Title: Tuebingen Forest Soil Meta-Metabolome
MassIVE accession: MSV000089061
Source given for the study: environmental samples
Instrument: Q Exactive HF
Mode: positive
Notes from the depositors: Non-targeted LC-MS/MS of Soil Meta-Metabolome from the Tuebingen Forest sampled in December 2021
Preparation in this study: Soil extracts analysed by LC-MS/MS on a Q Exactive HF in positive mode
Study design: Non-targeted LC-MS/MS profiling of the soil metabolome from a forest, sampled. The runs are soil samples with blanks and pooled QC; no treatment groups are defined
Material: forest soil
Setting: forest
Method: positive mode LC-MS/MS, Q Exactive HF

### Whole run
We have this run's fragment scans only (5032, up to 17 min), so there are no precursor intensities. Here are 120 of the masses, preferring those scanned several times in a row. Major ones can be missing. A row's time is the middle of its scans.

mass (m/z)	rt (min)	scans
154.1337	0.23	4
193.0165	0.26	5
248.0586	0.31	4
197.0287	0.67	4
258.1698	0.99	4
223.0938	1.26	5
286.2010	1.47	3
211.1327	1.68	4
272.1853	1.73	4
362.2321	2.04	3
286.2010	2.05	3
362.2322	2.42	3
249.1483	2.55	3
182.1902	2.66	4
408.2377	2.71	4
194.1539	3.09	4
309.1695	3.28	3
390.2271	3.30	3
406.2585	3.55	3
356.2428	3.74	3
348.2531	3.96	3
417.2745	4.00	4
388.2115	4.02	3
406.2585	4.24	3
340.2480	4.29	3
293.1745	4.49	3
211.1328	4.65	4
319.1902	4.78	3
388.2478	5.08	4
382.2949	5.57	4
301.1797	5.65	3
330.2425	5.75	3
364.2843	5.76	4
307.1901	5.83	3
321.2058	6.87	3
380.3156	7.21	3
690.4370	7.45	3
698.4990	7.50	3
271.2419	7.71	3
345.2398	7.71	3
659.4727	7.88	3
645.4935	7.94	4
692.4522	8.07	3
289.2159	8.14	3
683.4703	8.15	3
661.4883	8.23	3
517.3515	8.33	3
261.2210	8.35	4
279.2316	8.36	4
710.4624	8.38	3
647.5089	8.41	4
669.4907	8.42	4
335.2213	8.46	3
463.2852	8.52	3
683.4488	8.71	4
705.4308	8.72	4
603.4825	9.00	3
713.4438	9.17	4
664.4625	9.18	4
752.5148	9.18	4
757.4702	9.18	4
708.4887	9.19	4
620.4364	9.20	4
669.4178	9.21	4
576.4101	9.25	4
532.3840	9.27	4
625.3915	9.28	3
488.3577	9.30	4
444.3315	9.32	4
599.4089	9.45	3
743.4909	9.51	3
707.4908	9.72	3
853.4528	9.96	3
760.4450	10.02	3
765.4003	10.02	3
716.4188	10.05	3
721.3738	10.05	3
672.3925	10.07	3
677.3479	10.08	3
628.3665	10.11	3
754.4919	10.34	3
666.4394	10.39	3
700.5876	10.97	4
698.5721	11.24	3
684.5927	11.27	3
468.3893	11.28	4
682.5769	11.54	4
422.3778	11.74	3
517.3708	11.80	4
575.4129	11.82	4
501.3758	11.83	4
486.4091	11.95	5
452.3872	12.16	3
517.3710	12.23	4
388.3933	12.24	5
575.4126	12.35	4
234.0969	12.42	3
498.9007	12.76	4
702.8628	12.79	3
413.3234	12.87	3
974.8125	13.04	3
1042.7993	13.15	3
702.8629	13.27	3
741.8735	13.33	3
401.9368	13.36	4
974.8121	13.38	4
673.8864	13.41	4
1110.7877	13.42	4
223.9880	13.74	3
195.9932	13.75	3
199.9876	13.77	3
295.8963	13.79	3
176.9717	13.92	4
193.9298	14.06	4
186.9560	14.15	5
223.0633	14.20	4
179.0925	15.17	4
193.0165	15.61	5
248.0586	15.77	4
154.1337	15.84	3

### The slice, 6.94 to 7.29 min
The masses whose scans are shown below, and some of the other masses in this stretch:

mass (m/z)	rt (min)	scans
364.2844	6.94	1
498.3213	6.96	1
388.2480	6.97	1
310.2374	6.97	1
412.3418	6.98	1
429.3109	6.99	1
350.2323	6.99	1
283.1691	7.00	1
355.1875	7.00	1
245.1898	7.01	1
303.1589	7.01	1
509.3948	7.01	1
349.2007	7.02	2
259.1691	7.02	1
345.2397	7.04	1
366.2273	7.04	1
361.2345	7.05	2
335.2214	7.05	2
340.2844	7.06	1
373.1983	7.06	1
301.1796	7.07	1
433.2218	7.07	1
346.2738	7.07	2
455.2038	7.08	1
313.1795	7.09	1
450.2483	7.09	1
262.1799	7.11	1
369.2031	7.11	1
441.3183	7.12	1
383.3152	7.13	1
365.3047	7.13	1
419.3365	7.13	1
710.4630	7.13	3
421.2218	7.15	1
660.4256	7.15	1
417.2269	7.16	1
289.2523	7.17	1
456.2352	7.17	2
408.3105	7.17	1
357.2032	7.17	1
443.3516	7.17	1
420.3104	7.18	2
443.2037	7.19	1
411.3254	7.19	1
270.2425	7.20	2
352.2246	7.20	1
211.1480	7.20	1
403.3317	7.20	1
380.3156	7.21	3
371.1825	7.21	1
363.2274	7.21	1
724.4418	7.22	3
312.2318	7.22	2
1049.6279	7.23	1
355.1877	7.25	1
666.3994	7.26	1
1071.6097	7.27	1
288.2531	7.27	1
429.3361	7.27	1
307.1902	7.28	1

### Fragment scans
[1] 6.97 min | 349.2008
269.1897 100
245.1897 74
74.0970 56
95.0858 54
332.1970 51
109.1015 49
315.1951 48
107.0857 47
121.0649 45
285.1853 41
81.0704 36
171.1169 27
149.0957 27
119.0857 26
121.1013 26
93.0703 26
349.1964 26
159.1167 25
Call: Likely formula C20H28O5 ([M+H]+, ion C20H29O5+). Confidence 0.85.
Fragment ions:
  81.0704 C6H9+
  93.0703 C7H9+
  95.0858 C7H11+
  107.0857 C8H11+
  109.1015 C8H13+
  119.0857 C9H11+
  121.0649 C8H9O+
  245.1897 C17H25O+
  269.1897 C19H25O+ (loss of CH4O4)
  285.1853 C19H25O2+ (loss of CH2O2 + H2O)

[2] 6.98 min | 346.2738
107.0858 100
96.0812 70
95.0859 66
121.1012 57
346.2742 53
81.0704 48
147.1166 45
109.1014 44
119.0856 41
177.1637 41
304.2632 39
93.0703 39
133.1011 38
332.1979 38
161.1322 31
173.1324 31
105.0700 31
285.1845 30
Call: The ion is C22H36NO2+. Confidence 0.99.
Fragment ions:
  81.0704 C6H9+
  93.0703 C7H9+
  95.0859 C7H11+
  96.0812 C6H10N+
  105.0700 C8H9+
  107.0858 C8H11+
  109.1014 C8H13+
  119.0856 C9H11+
  161.1322 C12H17+
  177.1637 C13H21+
  304.2632 C20H34NO+ (loss of C2H2O)
  346.2742 C22H36NO2+ (precursor)

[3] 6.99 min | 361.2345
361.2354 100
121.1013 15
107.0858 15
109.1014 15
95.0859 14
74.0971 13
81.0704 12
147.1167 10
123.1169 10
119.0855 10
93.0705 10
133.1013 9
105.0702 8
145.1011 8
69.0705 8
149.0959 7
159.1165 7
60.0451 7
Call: Likely formula C20H34O4 ([M+Na]+, ion C20H34NaO4+). Confidence 0.95.
Fragment ions:
  69.0705 C5H9+
  81.0704 C6H9+
  93.0705 C7H9+
  95.0859 C7H11+
  105.0702 C8H9+
  107.0858 C8H11+
  109.1014 C8H13+
  119.0855 C9H11+
  361.2354 C20H34NaO4+ (precursor)

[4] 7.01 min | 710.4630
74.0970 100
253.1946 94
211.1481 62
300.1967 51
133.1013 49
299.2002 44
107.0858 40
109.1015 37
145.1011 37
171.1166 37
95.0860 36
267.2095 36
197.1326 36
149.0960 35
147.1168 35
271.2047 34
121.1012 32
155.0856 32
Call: By mass alone: 155.0856 C12H11+, 109.1015 C8H13+, 107.0858 C8H11+, 95.0860 C7H11+. Formula: undetermined. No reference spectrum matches.

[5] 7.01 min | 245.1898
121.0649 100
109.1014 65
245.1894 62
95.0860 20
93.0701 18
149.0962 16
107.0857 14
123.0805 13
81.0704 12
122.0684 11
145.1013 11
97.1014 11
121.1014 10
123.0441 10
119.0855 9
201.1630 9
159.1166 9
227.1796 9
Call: The ion is C17H25O+. Confidence 1.00.
Fragment ions:
  81.0704 C6H9+
  93.0701 C7H9+
  95.0860 C7H11+
  97.1014 C7H13+
  107.0857 C8H11+
  109.1014 C8H13+
  119.0855 C9H11+
  121.0649 C8H9O+
  123.0805 C8H11O+
  227.1796 C17H23+ (loss of H2O)
  245.1894 C17H25O+ (precursor)

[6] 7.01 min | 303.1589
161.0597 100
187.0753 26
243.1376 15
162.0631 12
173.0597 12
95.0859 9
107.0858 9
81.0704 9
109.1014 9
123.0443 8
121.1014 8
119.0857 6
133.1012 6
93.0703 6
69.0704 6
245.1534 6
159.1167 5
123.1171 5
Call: Likely formula C18H22O4 ([M+H]+, ion C18H23O4+). Confidence 0.74.
Possible structures for C18H22O4 [M+H]+ (probability):
  COC(=O)C1(C)CCCC2(C)c3ccc(O)cc3C(=O)CC12 (0.10)
  COC(=O)C1(C)CCCC2(C)c3cc(O)c(O)cc3C=CC12 (0.08)
  COC(=O)C1(C)CCCC2(C)c3cc(O)ccc3C(=O)CC12 (in silico) (0.03)
  other (0.79)
Fragment ions:
  69.0704 C5H9+
  81.0704 C6H9+
  93.0703 C7H9+
  95.0859 C7H11+
  107.0858 C8H11+
  109.1014 C8H13+
  119.0857 C9H11+
  123.0443 C7H7O2+
  161.0597 C10H9O2+
  173.0597 C11H9O2+
  187.0753 C12H11O2+
  243.1376 C16H19O2+ (loss of C2H4O2)
  245.1534 C16H21O2+ (loss of C2H2O2)

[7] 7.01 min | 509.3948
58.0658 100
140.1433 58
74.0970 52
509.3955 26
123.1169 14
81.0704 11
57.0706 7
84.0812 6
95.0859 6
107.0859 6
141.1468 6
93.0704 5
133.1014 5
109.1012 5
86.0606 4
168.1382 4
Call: Tentative composition C29H53N2O5+. Confidence 0.84.
Possible structures for C29H49NO5 [M+NH4]+ (probability):
  Lipstatin, CCCCCC=CCC=CCC(CC1OC(=O)C1CCCCCC)OC(=O)C(CC(C)C)NC=O (0.38)
  other (0.62)
Fragment ions:
  57.0706 C4H9+
  58.0658 C3H8N+
  74.0970 C4H12N+
  81.0704 C6H9+
  84.0812 C5H10N+
  86.0606 C4H8NO+
  93.0704 C7H9+
  95.0859 C7H11+
  107.0859 C8H11+
  109.1012 C8H13+
  140.1433 C9H18N+
  168.1382 C10H18NO+
  509.3955 C29H53N2O5+ (precursor)

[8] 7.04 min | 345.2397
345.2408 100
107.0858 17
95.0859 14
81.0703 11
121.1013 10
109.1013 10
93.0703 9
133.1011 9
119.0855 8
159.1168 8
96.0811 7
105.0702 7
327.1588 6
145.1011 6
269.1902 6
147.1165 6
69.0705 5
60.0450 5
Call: Likely formula C20H34O3 ([M+Na]+, ion C20H34NaO3+). Confidence 0.78.
Fragment ions:
  69.0705 C5H9+
  81.0703 C6H9+
  93.0703 C7H9+
  95.0859 C7H11+
  105.0702 C8H9+
  107.0858 C8H11+
  109.1013 C8H13+
  119.0855 C9H11+
  345.2408 C20H34NaO3+ (precursor)

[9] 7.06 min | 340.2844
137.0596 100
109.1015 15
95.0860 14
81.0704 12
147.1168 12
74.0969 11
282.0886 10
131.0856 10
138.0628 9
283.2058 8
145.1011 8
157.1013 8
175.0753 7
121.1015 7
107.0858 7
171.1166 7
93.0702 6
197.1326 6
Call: Comes out with scan 8, and together they fit one molecule, C20H34O3, as [M+Na]+ there and [M+NH4]+ here. So this ion is probably C20H38NO3+.
Fragment ions:
  81.0704 C6H9+
  93.0702 C7H9+
  95.0860 C7H11+
  107.0858 C8H11+
  109.1015 C8H13+
  137.0596 C8H9O2+

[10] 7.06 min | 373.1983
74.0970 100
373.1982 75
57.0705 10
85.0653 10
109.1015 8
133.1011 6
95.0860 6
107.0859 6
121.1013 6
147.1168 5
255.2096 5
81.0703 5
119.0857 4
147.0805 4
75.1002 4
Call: Likely formula C20H30O5 ([M+Na]+, ion C20H30NaO5+). Much of the strong signal is not assigned to this ion.

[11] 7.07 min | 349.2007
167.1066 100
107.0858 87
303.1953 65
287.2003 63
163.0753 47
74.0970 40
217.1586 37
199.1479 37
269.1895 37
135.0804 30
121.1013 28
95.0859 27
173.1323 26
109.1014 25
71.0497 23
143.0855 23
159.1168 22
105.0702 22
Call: Likely formula C20H28O5 ([M+H]+, ion C20H29O5+). Confidence 0.89.
Fragment ions:
  71.0497 C4H7O+
  95.0859 C7H11+
  105.0702 C8H9+
  107.0858 C8H11+
  109.1014 C8H13+
  135.0804 C9H11O+
  143.0855 C11H11+
  163.0753 C10H11O2+
  167.1066 C10H15O2+
  199.1479 C15H19+
  217.1586 C15H21O+
  269.1895 C19H25O+ (loss of CH4O4)
  287.2003 C19H27O2+ (loss of CH2O3)
  303.1953 C19H27O3+ (loss of CH2O2)

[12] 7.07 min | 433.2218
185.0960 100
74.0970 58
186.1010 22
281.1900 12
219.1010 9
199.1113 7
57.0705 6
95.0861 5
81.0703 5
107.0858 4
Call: Likely formula C24H32O7 ([M+H]+, ion C24H33O7+). Confidence 0.76.
Fragment ions:
  57.0705 C4H9+
  81.0703 C6H9+
  95.0861 C7H11+
  107.0858 C8H11+
  185.0960 C13H13O+
  199.1113 C14H15O+
  219.1010 C13H15O3+
  281.1900 C20H25O+

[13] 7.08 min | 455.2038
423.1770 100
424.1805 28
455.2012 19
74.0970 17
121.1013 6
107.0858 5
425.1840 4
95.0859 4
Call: Appears at about the same time as scan 12, and together they fit one molecule, C24H32O7, as [M+H]+ there and [M+Na]+ here. The ion is then C24H32NaO7+.

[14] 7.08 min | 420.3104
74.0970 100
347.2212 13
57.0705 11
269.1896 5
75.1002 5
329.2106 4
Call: The ion is C25H42NO4+. Confidence 0.99. Likely class: Prenol lipids.
Fragment ions:
  57.0705 C4H9+
  347.2212 C21H31O4+ (loss of C4H11N)

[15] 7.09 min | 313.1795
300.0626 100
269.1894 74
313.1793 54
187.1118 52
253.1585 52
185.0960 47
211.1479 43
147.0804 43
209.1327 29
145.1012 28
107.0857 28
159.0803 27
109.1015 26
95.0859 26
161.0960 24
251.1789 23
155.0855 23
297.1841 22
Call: The ion is C20H25O3+. Confidence 0.99.
Fragment ions:
  95.0859 C7H11+
  107.0857 C8H11+
  109.1015 C8H13+
  155.0855 C12H11+
  159.0803 C11H11O+
  161.0960 C11H13O+
  185.0960 C13H13O+
  187.1118 C13H15O+
  209.1327 C16H17+
  211.1479 C16H19+
  251.1789 C19H23+ (loss of CH2O3)
  253.1585 C18H21O+ (loss of C2H4O2)
  269.1894 C19H25O+ (loss of CO2)
  313.1793 C20H25O3+ (precursor)

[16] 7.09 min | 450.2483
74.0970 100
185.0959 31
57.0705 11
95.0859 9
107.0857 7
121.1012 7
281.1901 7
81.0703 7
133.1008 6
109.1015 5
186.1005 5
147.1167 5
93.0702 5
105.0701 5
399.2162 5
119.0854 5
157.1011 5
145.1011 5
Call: Elutes with scan 12, and the two masses fit one molecule, C24H32O7, as [M+H]+ there and [M+NH4]+ here. That would make the ion C24H36NO7+.
Fragment ions:
  57.0705 C4H9+
  81.0703 C6H9+
  93.0702 C7H9+
  95.0859 C7H11+
  105.0701 C8H9+
  107.0857 C8H11+
  109.1015 C8H13+
  119.0854 C9H11+
  185.0959 C13H13O+
  281.1901 C20H25O+

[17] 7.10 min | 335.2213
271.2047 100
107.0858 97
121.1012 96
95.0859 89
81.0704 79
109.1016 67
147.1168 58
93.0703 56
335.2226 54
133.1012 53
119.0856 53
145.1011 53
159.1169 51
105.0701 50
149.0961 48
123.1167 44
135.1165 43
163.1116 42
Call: Likely formula C20H30O4 ([M+H]+, ion C20H31O4+). Confidence 0.80.
Fragment ions:
  81.0704 C6H9+
  93.0703 C7H9+
  95.0859 C7H11+
  105.0701 C8H9+
  107.0858 C8H11+
  109.1016 C8H13+
  119.0856 C9H11+
  163.1116 C11H15O+
  335.2226 C20H31O4+ (precursor)

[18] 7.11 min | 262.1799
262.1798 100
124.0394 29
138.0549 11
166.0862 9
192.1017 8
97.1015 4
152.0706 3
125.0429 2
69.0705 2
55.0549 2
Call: Likely formula C16H23NO2 ([M+H]+, ion C16H24NO2+). Confidence 0.92.
Possible structures for C16H23NO2 [M+H]+ (probability):
  C=CC1(C)CC(C)CC(C)C1c1c(O)cc[nH]c1=O (0.32)
  deoxy-PF1140, CC1CC(C)C2c3c(ccnc3O)OC(C)C2(C)C1 (0.22)
  Hypocrellutin B, CC1CC(C)C2c3c(cc[nH]c3=O)OC(C)(C1)C2C (0.05)
  CC=C(C)CC(C)CC(C)=Cc1c(O)cc[nH]c1=O (0.05)
  other (0.36)
Fragment ions:
  55.0549 C4H7+
  69.0705 C5H9+
  97.1015 C7H13+
  124.0394 C6H6NO2+
  138.0549 C7H8NO2+
  152.0706 C8H10NO2+
  166.0862 C9H12NO2+ (loss of C7H12)
  192.1017 C11H14NO2+ (loss of C5H10)
  262.1798 C16H24NO2+ (precursor)

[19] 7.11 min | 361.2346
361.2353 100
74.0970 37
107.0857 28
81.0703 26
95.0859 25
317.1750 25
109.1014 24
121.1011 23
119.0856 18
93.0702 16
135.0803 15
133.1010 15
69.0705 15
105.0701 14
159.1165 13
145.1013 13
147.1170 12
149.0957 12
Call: Likely formula C20H34O4 ([M+Na]+, ion C20H34NaO4+). This scan alone may not settle the call. Confidence 0.90.
Fragment ions:
  69.0705 C5H9+
  81.0703 C6H9+
  93.0702 C7H9+
  95.0859 C7H11+
  105.0701 C8H9+
  107.0857 C8H11+
  109.1014 C8H13+
  119.0856 C9H11+
  135.0803 C9H11O+
  361.2353 C20H34NaO4+ (precursor)

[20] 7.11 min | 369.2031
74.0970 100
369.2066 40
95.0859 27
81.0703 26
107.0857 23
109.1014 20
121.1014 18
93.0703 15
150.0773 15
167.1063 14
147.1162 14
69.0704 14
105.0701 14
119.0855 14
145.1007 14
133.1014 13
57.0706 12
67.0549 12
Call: Likely formula C21H30O4 ([M+Na]+, ion C21H30NaO4+). Confidence 0.80.
Fragment ions:
  57.0706 C4H9+
  67.0549 C5H7+
  69.0704 C5H9+
  81.0703 C6H9+
  93.0703 C7H9+
  95.0859 C7H11+
  105.0701 C8H9+
  107.0857 C8H11+
  109.1014 C8H13+
  119.0855 C9H11+
  167.1063 C10H15O2+
  369.2066 C21H30NaO4+ (precursor)

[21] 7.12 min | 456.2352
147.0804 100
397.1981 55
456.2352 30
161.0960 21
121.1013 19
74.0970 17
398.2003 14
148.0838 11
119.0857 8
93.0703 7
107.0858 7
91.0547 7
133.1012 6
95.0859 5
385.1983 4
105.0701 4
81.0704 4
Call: By mass alone: 161.0960 C11H13O+, 119.0857 C9H11+, 107.0858 C8H11+, 93.0703 C7H9+, 91.0547 C7H7+, 74.0970 C4H12N+. Candidate ion formulas, none certain: C19H39NO9P+, score 0.49; C24H35NNaO6+, score 0.16. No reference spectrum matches.

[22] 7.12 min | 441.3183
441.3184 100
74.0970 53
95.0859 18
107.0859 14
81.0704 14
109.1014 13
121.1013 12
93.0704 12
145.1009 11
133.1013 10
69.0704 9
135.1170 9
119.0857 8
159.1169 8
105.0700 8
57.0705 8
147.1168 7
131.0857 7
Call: Likely formula C23H46O6 ([M+Na]+, ion C23H46NaO6+). This ion alone may not settle the call. Confidence 0.72.
Fragment ions:
  57.0705 C4H9+
  69.0704 C5H9+
  81.0704 C6H9+
  93.0704 C7H9+
  95.0859 C7H11+
  105.0700 C8H9+
  107.0859 C8H11+
  109.1014 C8H13+
  119.0857 C9H11+
  441.3184 C23H46NaO6+ (precursor)

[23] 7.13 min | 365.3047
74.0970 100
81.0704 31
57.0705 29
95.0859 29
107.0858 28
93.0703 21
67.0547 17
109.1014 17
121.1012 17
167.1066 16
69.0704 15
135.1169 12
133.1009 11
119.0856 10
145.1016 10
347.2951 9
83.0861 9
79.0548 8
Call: The ion is C23H41O3+. Confidence 1.00.
Fragment ions:
  57.0705 C4H9+
  67.0547 C5H7+
  69.0704 C5H9+
  79.0548 C6H7+
  81.0704 C6H9+
  83.0861 C6H11+
  93.0703 C7H9+
  95.0859 C7H11+
  107.0858 C8H11+
  109.1014 C8H13+
  119.0856 C9H11+
  167.1066 C10H15O2+
  347.2951 C23H39O2+ (loss of H2O)

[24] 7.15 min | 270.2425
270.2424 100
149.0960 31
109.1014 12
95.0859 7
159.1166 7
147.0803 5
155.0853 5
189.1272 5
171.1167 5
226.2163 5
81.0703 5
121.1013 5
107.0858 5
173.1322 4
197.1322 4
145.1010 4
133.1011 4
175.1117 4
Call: Tentative composition C16H32NO2+.

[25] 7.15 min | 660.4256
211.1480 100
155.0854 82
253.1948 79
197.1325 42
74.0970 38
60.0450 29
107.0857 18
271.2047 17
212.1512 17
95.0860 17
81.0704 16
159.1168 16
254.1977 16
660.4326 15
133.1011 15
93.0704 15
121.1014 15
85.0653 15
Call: By mass alone: 155.0854 C12H11+, 107.0857 C8H11+, 95.0860 C7H11+, 93.0704 C7H9+, 85.0653 C5H9O+, 81.0704 C6H9+, 74.0970 C4H12N+. Formula: undetermined. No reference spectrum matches.

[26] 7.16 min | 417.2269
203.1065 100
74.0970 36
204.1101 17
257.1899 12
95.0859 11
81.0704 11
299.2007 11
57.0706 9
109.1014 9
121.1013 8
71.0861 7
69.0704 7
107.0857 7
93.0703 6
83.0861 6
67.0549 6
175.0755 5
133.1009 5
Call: Likely formula C24H32O6 ([M+H]+, ion C24H33O6+). Confidence 0.97.
Fragment ions:
  57.0706 C4H9+
  67.0549 C5H7+
  69.0704 C5H9+
  71.0861 C5H11+
  81.0704 C6H9+
  83.0861 C6H11+
  93.0703 C7H9+
  95.0859 C7H11+
  107.0857 C8H11+
  109.1014 C8H13+
  175.0755 C11H11O2+
  203.1065 C13H15O2+
  257.1899 C18H25O+
  299.2007 C20H27O2+

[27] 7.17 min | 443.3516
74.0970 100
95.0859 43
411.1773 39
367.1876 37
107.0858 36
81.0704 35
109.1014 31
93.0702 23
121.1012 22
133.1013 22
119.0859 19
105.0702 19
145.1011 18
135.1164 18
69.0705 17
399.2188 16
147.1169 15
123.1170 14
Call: The ion is C29H47O3+. Confidence 0.99.
Fragment ions:
  69.0705 C5H9+
  81.0704 C6H9+
  93.0702 C7H9+
  95.0859 C7H11+
  105.0702 C8H9+
  107.0858 C8H11+
  109.1014 C8H13+
  119.0859 C9H11+

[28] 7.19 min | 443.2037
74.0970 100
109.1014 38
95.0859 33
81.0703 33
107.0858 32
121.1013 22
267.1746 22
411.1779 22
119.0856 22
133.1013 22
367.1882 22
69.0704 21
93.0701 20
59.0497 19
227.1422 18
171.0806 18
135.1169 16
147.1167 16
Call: Precursor loses CH4O to 411.1779. By mass alone: 119.0856 C9H11+, 109.1014 C8H13+, 107.0858 C8H11+, 95.0859 C7H11+, 93.0701 C7H9+, 81.0703 C6H9+, 74.0970 C4H12N+, 69.0704 C5H9+. Formula: undetermined. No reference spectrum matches.

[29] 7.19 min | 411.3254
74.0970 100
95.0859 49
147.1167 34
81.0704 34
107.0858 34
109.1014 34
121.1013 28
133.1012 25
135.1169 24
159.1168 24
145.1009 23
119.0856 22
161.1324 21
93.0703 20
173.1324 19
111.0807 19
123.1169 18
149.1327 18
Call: Tentative composition C28H43O2+. Confidence 0.82.
Fragment ions:
  81.0704 C6H9+
  93.0703 C7H9+
  95.0859 C7H11+
  107.0858 C8H11+
  109.1014 C8H13+
  111.0807 C7H11O+
  119.0856 C9H11+
  149.1327 C11H17+
  161.1324 C12H17+

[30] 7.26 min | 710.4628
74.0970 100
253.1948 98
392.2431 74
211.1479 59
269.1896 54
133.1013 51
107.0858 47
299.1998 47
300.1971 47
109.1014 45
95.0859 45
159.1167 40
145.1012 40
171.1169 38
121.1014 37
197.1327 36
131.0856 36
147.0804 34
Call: Elutes with scan 20, and together they fit one molecule, C21H30O4, as [M+Na]+ there and [2M+NH4]+ here. So this ion is probably C42H64NO8+.
Fragment ions:
  74.0970 C4H12N+
  95.0859 C7H11+
  107.0858 C8H11+
  109.1014 C8H13+
  197.1327 C15H17+
  211.1479 C16H19+
  253.1948 C19H25+
  269.1896 C19H25O+
  300.1971 C19H26NO2+
  392.2431 C22H34NO5+

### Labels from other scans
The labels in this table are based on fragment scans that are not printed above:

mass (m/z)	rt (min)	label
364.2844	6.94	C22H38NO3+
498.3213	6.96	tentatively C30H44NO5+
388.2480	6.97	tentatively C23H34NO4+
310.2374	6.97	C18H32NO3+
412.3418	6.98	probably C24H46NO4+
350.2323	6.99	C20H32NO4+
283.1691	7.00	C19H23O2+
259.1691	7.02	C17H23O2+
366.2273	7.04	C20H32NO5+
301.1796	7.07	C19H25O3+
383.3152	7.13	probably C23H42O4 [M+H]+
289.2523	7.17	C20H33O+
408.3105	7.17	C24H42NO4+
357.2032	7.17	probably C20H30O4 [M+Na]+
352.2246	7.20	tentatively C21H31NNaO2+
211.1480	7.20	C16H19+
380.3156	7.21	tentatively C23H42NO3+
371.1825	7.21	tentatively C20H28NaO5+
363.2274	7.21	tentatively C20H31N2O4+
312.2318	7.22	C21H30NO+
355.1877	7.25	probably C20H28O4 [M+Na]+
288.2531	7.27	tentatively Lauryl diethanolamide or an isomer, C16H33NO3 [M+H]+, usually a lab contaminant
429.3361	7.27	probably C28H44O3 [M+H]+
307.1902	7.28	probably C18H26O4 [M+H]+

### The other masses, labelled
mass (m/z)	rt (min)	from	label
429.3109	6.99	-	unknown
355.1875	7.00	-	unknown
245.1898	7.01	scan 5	C17H25O+
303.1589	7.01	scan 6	probably C18H22O4 [M+H]+
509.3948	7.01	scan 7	tentatively C29H53N2O5+
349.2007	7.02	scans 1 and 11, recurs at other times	probably C20H28O5 [M+H]+ (perhaps background, or a peak's tail)
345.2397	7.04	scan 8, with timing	probably [M+Na]+ of the molecule that gives 340.2844 (C20H34O3)
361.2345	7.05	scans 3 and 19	probably C20H34O4 [M+Na]+
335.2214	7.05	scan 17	probably C20H30O4 [M+H]+
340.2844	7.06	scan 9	probably C20H34O3 [M+NH4]+
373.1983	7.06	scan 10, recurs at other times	probably C20H30O5 [M+Na]+ (the spectrum may be mixed) (perhaps background, or a peak's tail)
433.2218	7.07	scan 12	probably C24H32O7 [M+H]+
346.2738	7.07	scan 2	C22H36NO2+
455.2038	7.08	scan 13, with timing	probably [M+Na]+ of the molecule that gives 433.2218 (C24H32O7)
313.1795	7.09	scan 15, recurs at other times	C20H25O3+ (perhaps background, or a peak's tail)
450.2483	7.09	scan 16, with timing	probably [M+NH4]+ of the molecule that gives 433.2218 (C24H32O7)
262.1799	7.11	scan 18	probably C16H23NO2 [M+H]+
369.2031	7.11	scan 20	probably C21H30O4 [M+Na]+
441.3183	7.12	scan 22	probably C23H46O6 [M+Na]+
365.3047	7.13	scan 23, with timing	probably [M+H-H2O]+ of the molecule that gives 383.3152 (C23H42O4)
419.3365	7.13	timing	probably [M+H]+ of the molecule that gives 441.3183 (C23H46O6)
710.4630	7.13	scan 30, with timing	probably [2M+NH4]+ of the molecule that gives 369.2031 (C21H30O4)
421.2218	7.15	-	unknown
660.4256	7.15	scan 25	unknown
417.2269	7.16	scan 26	probably C24H32O6 [M+H]+
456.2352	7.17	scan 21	unknown
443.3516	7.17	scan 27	C29H47O3+
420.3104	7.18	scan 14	C25H42NO4+
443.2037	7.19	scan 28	unknown
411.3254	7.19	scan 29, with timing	probably [M+H-H2O]+ of the molecule that gives 429.3361 (C28H44O3)
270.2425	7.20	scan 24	tentatively C16H32NO2+
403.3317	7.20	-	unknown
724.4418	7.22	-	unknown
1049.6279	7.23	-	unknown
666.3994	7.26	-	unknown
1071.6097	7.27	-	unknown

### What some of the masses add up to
- At 7.06 min, 2 masses probably come from one molecule, C20H34O3: 340.2844 [M+NH4]+ and 345.2397 [M+Na]+.
- At 7.07 min, 3 masses probably come from one molecule, C24H32O7: 433.2218 [M+H]+, 455.2038 [M+Na]+ and 450.2483 [M+NH4]+.
- At 7.11 min, 2 masses probably come from one molecule, C21H30O4: 369.2031 [M+Na]+ and 710.4630 [2M+NH4]+.
- At 7.12 min, 2 masses probably come from one molecule, C23H46O6: 441.3183 [M+Na]+ and 419.3365 [M+H]+.
- At 7.13 min, 2 masses probably come from one molecule, C23H42O4: 383.3152 [M+H]+ and 365.3047 [M+H-H2O]+.
- At 7.27 min, 2 masses probably come from one molecule, C28H44O3: 429.3361 [M+H]+ and 411.3254 [M+H-H2O]+.